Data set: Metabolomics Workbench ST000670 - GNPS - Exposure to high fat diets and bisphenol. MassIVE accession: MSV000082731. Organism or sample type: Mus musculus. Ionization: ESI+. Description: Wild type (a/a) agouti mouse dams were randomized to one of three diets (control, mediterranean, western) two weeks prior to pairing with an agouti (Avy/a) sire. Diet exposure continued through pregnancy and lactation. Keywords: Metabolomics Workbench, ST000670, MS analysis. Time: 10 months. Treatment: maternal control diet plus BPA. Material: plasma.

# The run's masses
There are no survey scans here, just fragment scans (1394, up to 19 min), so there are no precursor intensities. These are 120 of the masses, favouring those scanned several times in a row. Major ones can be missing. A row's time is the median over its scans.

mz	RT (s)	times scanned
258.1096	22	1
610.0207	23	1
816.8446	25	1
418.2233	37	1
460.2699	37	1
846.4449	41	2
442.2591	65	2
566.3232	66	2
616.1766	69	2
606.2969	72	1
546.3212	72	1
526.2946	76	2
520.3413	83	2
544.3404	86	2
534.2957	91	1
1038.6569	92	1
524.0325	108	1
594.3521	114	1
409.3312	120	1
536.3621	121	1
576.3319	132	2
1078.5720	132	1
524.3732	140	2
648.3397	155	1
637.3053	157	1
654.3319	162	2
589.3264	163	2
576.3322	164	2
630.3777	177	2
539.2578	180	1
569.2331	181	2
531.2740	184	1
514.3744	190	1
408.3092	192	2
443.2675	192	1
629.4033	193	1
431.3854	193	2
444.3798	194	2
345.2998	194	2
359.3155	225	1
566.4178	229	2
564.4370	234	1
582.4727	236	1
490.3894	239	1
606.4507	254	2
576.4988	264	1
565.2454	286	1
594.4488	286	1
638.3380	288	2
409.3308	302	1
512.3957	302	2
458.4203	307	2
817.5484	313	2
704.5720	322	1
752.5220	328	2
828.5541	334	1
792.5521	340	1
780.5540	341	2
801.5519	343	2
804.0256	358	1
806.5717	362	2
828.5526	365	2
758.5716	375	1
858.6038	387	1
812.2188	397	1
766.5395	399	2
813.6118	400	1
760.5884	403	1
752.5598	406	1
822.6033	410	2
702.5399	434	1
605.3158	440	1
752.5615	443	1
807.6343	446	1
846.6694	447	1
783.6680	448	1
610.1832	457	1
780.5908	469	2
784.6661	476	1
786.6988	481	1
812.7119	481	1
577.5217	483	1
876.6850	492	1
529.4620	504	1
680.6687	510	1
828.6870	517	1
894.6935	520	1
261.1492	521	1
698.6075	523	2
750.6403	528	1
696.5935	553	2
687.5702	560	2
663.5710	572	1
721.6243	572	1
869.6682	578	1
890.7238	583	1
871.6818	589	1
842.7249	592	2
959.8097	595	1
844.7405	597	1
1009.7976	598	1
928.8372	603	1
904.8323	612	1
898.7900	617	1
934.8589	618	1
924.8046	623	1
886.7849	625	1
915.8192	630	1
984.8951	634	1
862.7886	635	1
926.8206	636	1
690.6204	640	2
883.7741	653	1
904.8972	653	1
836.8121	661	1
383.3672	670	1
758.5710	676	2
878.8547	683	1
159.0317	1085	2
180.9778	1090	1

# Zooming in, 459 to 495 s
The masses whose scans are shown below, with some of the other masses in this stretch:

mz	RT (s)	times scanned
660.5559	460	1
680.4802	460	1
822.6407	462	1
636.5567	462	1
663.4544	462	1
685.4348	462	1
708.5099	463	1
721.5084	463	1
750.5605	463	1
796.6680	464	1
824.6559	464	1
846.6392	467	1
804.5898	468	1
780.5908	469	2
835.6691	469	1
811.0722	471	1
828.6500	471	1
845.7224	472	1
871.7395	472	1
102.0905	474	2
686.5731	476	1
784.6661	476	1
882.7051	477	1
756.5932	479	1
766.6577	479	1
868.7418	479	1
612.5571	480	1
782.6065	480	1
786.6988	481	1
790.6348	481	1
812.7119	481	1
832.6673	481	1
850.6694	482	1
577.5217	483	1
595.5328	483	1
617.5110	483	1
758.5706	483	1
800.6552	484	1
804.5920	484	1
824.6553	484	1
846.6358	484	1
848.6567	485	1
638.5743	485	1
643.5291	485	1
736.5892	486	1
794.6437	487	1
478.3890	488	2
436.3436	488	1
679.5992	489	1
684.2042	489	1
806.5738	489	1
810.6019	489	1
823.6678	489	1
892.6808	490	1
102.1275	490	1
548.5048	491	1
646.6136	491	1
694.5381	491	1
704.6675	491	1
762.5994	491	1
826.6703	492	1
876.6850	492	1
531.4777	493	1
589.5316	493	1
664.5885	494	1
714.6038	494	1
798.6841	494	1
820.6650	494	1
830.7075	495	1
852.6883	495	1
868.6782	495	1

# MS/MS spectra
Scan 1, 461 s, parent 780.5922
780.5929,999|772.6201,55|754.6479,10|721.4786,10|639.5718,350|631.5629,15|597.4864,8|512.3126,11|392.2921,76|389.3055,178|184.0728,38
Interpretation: Ion formula C45H83NO7P+; adduct and structure open. Confidence 1.00. Likely class: Glycerophospholipids.
Peak formulas, by exact mass:
  m/z 780.5929 precursor
  m/z 639.5718 C43H75O3+
  m/z 389.3055 C25H41O3+
  m/z 184.0728 C5H15NO4P+

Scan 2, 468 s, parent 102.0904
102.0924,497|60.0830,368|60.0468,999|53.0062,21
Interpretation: Tentative composition C5H12NO+.

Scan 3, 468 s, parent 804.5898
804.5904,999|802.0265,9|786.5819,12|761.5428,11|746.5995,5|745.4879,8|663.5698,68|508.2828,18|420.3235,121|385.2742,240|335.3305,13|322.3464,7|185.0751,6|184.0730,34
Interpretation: Ion formula C47H83NO7P+; adduct and structure open. Confidence 0.95. Likely class: Glycerophospholipids.
Peak formulas, by exact mass:
  m/z 804.5904 precursor
  m/z 786.5819 C47H81NO6P+ (loss of H2O)
  m/z 761.5428 C45H78O7P+ (loss of C2H5N)
  m/z 508.2828 C27H43NO6P+
  m/z 335.3305 C23H43O+
  m/z 184.0730 C5H15NO4P+

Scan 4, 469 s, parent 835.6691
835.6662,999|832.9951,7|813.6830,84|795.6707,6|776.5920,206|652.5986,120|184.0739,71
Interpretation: Lipid SM 42:2;O2 (C47H93N2O6P, [M+Na]+); chains and positions are not fixed. Confidence 0.93.
Peak formulas, by exact mass:
  m/z 835.6662 precursor
  m/z 776.5920 C44H84NNaO6P+ (loss of C3H9N)

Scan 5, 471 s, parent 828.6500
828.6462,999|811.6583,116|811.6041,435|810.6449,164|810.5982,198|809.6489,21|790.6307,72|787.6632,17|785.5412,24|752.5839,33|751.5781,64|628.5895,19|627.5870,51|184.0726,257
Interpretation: Tentative composition C47H91NO8P+.

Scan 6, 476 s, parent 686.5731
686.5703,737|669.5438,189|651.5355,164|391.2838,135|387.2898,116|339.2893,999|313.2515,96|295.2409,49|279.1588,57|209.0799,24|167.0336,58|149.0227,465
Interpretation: Level 3: DG 18:1_22:5 | C43H72O5 | [M+NH4]+. Double-bond positions are not determined.
Peak formulas, by exact mass:
  m/z 686.5703 precursor
  m/z 669.5438 C43H73O5+ (loss of NH3)
  m/z 651.5355 C43H71O4+ (loss of H2O + NH3)
  m/z 391.2838 C24H39O4+
  m/z 387.2898 C25H39O3+
  m/z 339.2893 C21H39O3+
  m/z 313.2515 C22H33O+
  m/z 295.2409 C22H31+
  m/z 279.1588 C16H23O4+
  m/z 167.0336 C8H7O4+
  m/z 149.0227 C8H5O3+

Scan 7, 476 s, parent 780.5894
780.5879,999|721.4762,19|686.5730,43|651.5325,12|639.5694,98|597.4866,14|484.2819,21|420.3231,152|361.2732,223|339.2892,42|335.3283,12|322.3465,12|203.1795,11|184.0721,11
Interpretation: Ion C45H83NO7P+, likely [M+H]+ of C45H82NO7P; structure open. Confidence 0.99. Likely class: Glycerophospholipids.
Peak formulas, by exact mass:
  m/z 780.5879 precursor
  m/z 639.5694 C43H75O3+
  m/z 484.2819 C25H43NO6P+
  m/z 361.2732 C23H37O3+
  m/z 339.2892 C21H39O3+
  m/z 322.3465 C22H44N+
  m/z 203.1795 C15H23+
  m/z 184.0721 C5H15NO4P+

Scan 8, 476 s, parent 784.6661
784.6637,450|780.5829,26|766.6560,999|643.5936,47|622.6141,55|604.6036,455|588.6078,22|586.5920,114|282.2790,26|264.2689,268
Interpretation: Ion formula C46H90NO8+; adduct and structure open. Confidence 1.00. Likely class: Sphingolipids.
Peak formulas, by exact mass:
  m/z 784.6637 precursor
  m/z 766.6560 C46H88NO7+ (loss of H2O)
  m/z 622.6141 C40H80NO3+
  m/z 604.6036 C40H78NO2+
  m/z 586.5920 C40H76NO+
  m/z 264.2689 C18H34N+

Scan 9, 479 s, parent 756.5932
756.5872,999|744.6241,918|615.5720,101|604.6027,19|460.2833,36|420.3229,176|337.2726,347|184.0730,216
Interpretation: Ion formula C43H83NO7P+; adduct and structure open.

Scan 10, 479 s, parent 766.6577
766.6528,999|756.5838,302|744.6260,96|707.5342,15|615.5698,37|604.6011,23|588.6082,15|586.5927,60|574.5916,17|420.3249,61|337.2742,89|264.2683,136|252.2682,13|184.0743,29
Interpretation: Tentative composition C46H88NO7+.

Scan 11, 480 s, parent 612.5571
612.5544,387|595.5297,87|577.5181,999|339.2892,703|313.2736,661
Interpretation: DG 16:0_18:1, C37H70O5, [M+NH4]+; diacylglycerol by its class-specific fragments.
Peak formulas, by exact mass:
  m/z 612.5544 precursor
  m/z 595.5297 C37H71O5+ (loss of NH3)
  m/z 577.5181 C37H69O4+ (loss of H2O + NH3)
  m/z 339.2892 C21H39O3+
  m/z 313.2736 C19H37O3+

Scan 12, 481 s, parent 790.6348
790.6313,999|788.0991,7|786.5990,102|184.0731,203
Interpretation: Ion formula C44H89NO8P+; adduct and structure open. Confidence 0.95. Likely class: Glycerophospholipids.
Peak formulas, by exact mass:
  m/z 790.6313 precursor
  m/z 184.0731 C5H15NO4P+

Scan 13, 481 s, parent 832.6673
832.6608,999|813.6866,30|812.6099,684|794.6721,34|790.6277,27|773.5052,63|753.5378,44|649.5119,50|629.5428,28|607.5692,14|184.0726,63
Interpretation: Ion formula C48H91NNaO8+; adduct and structure open. Another ion of the same compound would help confirm this.

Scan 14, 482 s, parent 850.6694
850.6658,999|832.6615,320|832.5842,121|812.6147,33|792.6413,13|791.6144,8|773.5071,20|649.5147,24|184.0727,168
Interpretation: [M+H]+ of PC O-42:5, C50H92NO7P (rule-based lipid annotation).
Peak formulas, by exact mass:
  m/z 850.6658 precursor
  m/z 832.6615 C50H91NO6P+ (loss of H2O)
  m/z 649.5147 C36H74O7P+
  m/z 184.0727 C5H15NO4P+

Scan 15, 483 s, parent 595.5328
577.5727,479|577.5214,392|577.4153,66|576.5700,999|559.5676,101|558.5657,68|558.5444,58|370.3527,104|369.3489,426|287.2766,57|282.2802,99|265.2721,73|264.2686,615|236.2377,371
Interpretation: Elutes with scan 11, and together they fit one molecule, C37H70O5, as [M+NH4]+ there and [M+H]+ here. So this ion is probably C37H71O5+.

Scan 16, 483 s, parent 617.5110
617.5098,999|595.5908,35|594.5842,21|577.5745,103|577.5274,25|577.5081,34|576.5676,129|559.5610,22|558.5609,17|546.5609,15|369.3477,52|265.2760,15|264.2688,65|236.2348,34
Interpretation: Appears at about the same time as scan 11, and the two masses fit one molecule, C37H70O5, as [M+NH4]+ there and [M+Na]+ here. The ion is then C37H70NaO5+.

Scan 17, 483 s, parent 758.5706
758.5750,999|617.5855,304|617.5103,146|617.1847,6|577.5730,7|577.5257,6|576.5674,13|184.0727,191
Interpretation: Level 3: PC 34:2 | C42H80NO8P | [M+H]+.
Peak formulas, by exact mass:
  m/z 758.5750 precursor
  m/z 617.5855 C41H77O3+
  m/z 184.0727 C5H15NO4P+

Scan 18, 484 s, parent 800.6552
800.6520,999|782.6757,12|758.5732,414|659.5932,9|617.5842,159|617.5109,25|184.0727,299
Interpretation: [M+H]+ of PC O-38:2, C46H90NO7P (rule-based lipid annotation). Sum composition; the individual chains are not resolved.
Peak formulas, by exact mass:
  m/z 800.6520 precursor
  m/z 617.5842 C41H77O3+
  m/z 184.0727 C5H15NO4P+

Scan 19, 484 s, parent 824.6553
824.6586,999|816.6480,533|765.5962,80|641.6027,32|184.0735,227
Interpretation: Tentative composition C48H91NO7P+.

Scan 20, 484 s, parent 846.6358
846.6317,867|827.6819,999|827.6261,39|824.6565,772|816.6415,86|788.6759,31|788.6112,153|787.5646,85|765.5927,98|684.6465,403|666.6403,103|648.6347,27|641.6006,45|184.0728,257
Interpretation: Tentative composition C48H90NNaO7P+. A better scan would help confirm this.

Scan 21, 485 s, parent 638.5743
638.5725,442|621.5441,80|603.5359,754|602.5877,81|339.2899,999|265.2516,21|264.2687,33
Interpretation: Fragments are those of a diacylglycerol. Mass fits DG 18:1_18:1, C39H72O5, as [M+NH4]+.
Peak formulas, by exact mass:
  m/z 638.5725 precursor
  m/z 621.5441 C39H73O5+ (loss of NH3)
  m/z 603.5359 C39H71O4+ (loss of H2O + NH3)
  m/z 339.2899 C21H39O3+

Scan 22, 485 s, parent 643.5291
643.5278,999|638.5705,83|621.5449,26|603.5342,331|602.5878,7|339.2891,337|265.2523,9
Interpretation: Comes out with scan 21, and together they fit one molecule, C39H72O5, as [M+NH4]+ there and [M+Na]+ here. That would make the ion C39H72NaO5+.

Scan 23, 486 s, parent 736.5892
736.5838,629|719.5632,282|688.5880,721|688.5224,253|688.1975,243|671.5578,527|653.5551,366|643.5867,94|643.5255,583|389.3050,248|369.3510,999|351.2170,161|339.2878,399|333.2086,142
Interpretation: Tentative composition C47H78NO5+. Confidence 0.53.
Peak formulas, by exact mass:
  m/z 736.5838 precursor
  m/z 719.5632 C47H75O5+ (loss of NH3)
  m/z 671.5578 C43H75O5+ (loss of C4H3N)
  m/z 643.5255 C41H71O5+ (loss of C6H7N)
  m/z 389.3050 C25H41O3+
  m/z 369.3510 C27H45+
  m/z 351.2170 C20H31O5+
  m/z 339.2878 C21H39O3+

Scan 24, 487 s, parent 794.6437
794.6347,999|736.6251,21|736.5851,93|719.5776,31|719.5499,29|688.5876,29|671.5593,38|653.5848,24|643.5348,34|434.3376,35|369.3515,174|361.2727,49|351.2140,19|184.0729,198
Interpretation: Tentative composition C45H90NNaO6P+. Another ion of the same compound would help confirm this. Confidence 0.70.

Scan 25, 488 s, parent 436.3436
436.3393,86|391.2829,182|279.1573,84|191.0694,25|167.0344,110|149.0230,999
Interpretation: Ion C26H46NO4+, likely [M+NH4]+ of C26H42O4; structure open. Confidence 0.83. Likely class: Benzene and substituted derivatives. A better scan would help confirm this.
Peak formulas, by exact mass:
  m/z 436.3393 precursor
  m/z 391.2829 C24H39O4+ (loss of C2H7N)
  m/z 279.1573 C16H23O4+
  m/z 167.0344 C8H7O4+
  m/z 149.0230 C8H5O3+

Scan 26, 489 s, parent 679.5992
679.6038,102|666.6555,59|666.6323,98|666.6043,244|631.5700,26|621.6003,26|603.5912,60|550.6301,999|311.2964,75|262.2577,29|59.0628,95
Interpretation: Likely inorganic or metal-containing ion. Confidence 0.80.

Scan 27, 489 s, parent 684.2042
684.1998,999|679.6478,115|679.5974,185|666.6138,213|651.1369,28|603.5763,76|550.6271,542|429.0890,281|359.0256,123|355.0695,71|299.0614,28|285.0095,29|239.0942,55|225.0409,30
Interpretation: Likely siloxane background ion. A better scan would help confirm this. Confidence 0.93.

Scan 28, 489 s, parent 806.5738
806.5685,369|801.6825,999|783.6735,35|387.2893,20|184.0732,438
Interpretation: Tentative composition C46H81NO8P+. Some main peaks are unassigned, so the spectrum may be mixed.

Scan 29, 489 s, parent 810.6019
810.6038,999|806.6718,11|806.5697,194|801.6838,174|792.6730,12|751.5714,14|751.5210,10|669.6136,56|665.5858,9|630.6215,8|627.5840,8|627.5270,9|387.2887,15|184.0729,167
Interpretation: Ion formula C46H85NO8P+; adduct and structure open.

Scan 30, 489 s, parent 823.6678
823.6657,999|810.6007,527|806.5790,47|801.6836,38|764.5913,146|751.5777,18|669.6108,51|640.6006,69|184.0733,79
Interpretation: Ion formula C46H93N2NaO6P+; adduct and structure open.

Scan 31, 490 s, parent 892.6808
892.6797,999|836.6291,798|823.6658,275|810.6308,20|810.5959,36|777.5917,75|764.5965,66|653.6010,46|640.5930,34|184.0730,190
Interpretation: Tentative composition C52H95NO8P+. A better scan would help confirm this.

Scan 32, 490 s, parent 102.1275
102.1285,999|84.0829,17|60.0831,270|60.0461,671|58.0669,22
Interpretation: Tentative composition C6H16N+.

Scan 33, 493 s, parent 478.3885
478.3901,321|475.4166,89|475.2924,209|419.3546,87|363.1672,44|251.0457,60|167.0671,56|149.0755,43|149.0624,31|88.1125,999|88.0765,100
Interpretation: Tentative composition C29H52NO4+. A better scan would help confirm this. Confidence 0.77.
Peak formulas, by exact mass:
  m/z 478.3901 precursor
  m/z 419.3546 C27H47O3+ (loss of C2H5NO)
  m/z 88.1125 C5H14N+
  m/z 88.0765 C4H10NO+

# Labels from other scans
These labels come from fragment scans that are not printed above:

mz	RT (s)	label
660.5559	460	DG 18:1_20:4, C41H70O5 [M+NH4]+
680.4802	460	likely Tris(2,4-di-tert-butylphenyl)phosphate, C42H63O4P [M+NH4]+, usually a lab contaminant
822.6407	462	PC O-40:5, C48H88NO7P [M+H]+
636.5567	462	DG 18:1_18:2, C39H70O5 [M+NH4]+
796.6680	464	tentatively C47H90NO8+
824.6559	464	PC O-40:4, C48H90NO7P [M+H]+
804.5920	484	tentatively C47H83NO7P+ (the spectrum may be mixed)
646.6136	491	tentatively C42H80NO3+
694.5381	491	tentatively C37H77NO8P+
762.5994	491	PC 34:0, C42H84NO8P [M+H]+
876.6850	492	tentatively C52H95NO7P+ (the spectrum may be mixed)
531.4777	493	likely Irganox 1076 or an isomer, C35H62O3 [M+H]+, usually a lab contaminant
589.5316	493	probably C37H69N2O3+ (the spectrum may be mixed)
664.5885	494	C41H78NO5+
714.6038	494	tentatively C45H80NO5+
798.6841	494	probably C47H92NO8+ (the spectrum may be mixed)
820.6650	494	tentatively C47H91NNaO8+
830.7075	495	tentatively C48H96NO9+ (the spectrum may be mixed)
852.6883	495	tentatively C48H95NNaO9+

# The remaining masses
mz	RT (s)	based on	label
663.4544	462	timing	probably [M+H]+ of the molecule that gives 680.4802 (likely Tris(2,4-di-tert-butylphenyl)phosphate), usually a lab contaminant
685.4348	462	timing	probably [M+Na]+ of the molecule that gives 680.4802 (likely Tris(2,4-di-tert-butylphenyl)phosphate), usually a lab contaminant
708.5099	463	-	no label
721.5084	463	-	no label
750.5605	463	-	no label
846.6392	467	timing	probably [M+Na]+ of the molecule that gives 824.6559 (PC O-40:4)
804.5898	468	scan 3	C47H83NO7P+
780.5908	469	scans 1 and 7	probably C45H82NO7P [M+H]+
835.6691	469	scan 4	SM 42:2;O2, C47H93N2O6P [M+Na]+
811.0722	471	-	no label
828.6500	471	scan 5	tentatively C47H91NO8P+
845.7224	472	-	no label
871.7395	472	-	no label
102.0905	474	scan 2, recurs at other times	tentatively C5H12NO+ (perhaps background, or a peak's tail)
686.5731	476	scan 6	DG 18:1_22:5, C43H72O5 [M+NH4]+
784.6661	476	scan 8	C46H90NO8+
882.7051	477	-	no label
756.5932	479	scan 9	probably C43H83NO7P+
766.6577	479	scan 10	tentatively C46H88NO7+
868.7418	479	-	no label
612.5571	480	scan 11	DG 16:0_18:1, C37H70O5 [M+NH4]+
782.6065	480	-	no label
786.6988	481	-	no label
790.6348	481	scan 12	C44H89NO8P+
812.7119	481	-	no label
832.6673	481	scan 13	probably C48H91NNaO8+
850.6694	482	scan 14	PC O-42:5, C50H92NO7P [M+H]+
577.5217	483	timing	probably [M+H-H2O]+ of the molecule that gives 612.5571 (DG 16:0_18:1)
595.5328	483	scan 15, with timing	probably [M+H]+ of the molecule that gives 612.5571 (DG 16:0_18:1)
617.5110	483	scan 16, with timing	probably [M+Na]+ of the molecule that gives 612.5571 (DG 16:0_18:1)
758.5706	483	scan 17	PC 34:2, C42H80NO8P [M+H]+
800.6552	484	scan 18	PC O-38:2, C46H90NO7P [M+H]+
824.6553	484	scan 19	tentatively C48H91NO7P+
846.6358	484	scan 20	tentatively C48H90NNaO7P+
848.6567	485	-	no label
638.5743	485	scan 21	DG 18:1_18:1, C39H72O5 [M+NH4]+
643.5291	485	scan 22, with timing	probably [M+Na]+ of the molecule that gives 638.5743 (DG 18:1_18:1)
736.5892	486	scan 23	tentatively C47H78NO5+
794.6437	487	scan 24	tentatively C45H90NNaO6P+
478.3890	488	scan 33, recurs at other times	tentatively C29H52NO4+ (perhaps background, or a peak's tail)
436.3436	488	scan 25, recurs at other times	probably C26H42O4 [M+NH4]+ (perhaps background, or a peak's tail)
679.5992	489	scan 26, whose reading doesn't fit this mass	no label
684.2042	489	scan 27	probably a siloxane background ion
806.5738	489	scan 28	tentatively C46H81NO8P+ (the spectrum may be mixed)
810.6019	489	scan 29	probably C46H85NO8P+
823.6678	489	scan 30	probably C46H93N2NaO6P+
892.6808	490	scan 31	tentatively C52H95NO8P+
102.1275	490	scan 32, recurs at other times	tentatively C6H16N+ (perhaps background, or a peak's tail)
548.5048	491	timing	probably [M+NH4]+ of the molecule that gives 531.4777 (likely Irganox 1076 or an isomer), usually a lab contaminant
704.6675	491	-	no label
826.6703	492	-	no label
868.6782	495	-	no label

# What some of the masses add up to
- At 460 s, 3 masses probably come from one molecule, likely Tris(2,4-di-tert-butylphenyl)phosphate (C42H63O4P), usually a lab contaminant: 680.4802 [M+NH4]+, 663.4544 [M+H]+ and 685.4348 [M+Na]+.
- At 464 s, 2 masses probably come from one molecule, PC O-40:4 (C48H90NO7P): 824.6559 [M+H]+ and 846.6392 [M+Na]+.
- At 480 s, 4 masses probably come from one molecule, DG 16:0_18:1 (C37H70O5): 612.5571 [M+NH4]+, 595.5328 [M+H]+, 617.5110 [M+Na]+ and 577.5217 [M+H-H2O]+.
- At 485 s, 2 masses probably come from one molecule, DG 18:1_18:1 (C39H72O5): 638.5743 [M+NH4]+ and 643.5291 [M+Na]+.
- At 493 s, 2 masses probably come from one molecule, likely Irganox 1076 or an isomer (C35H62O3), usually a lab contaminant: 531.4777 [M+H]+ and 548.5048 [M+NH4]+.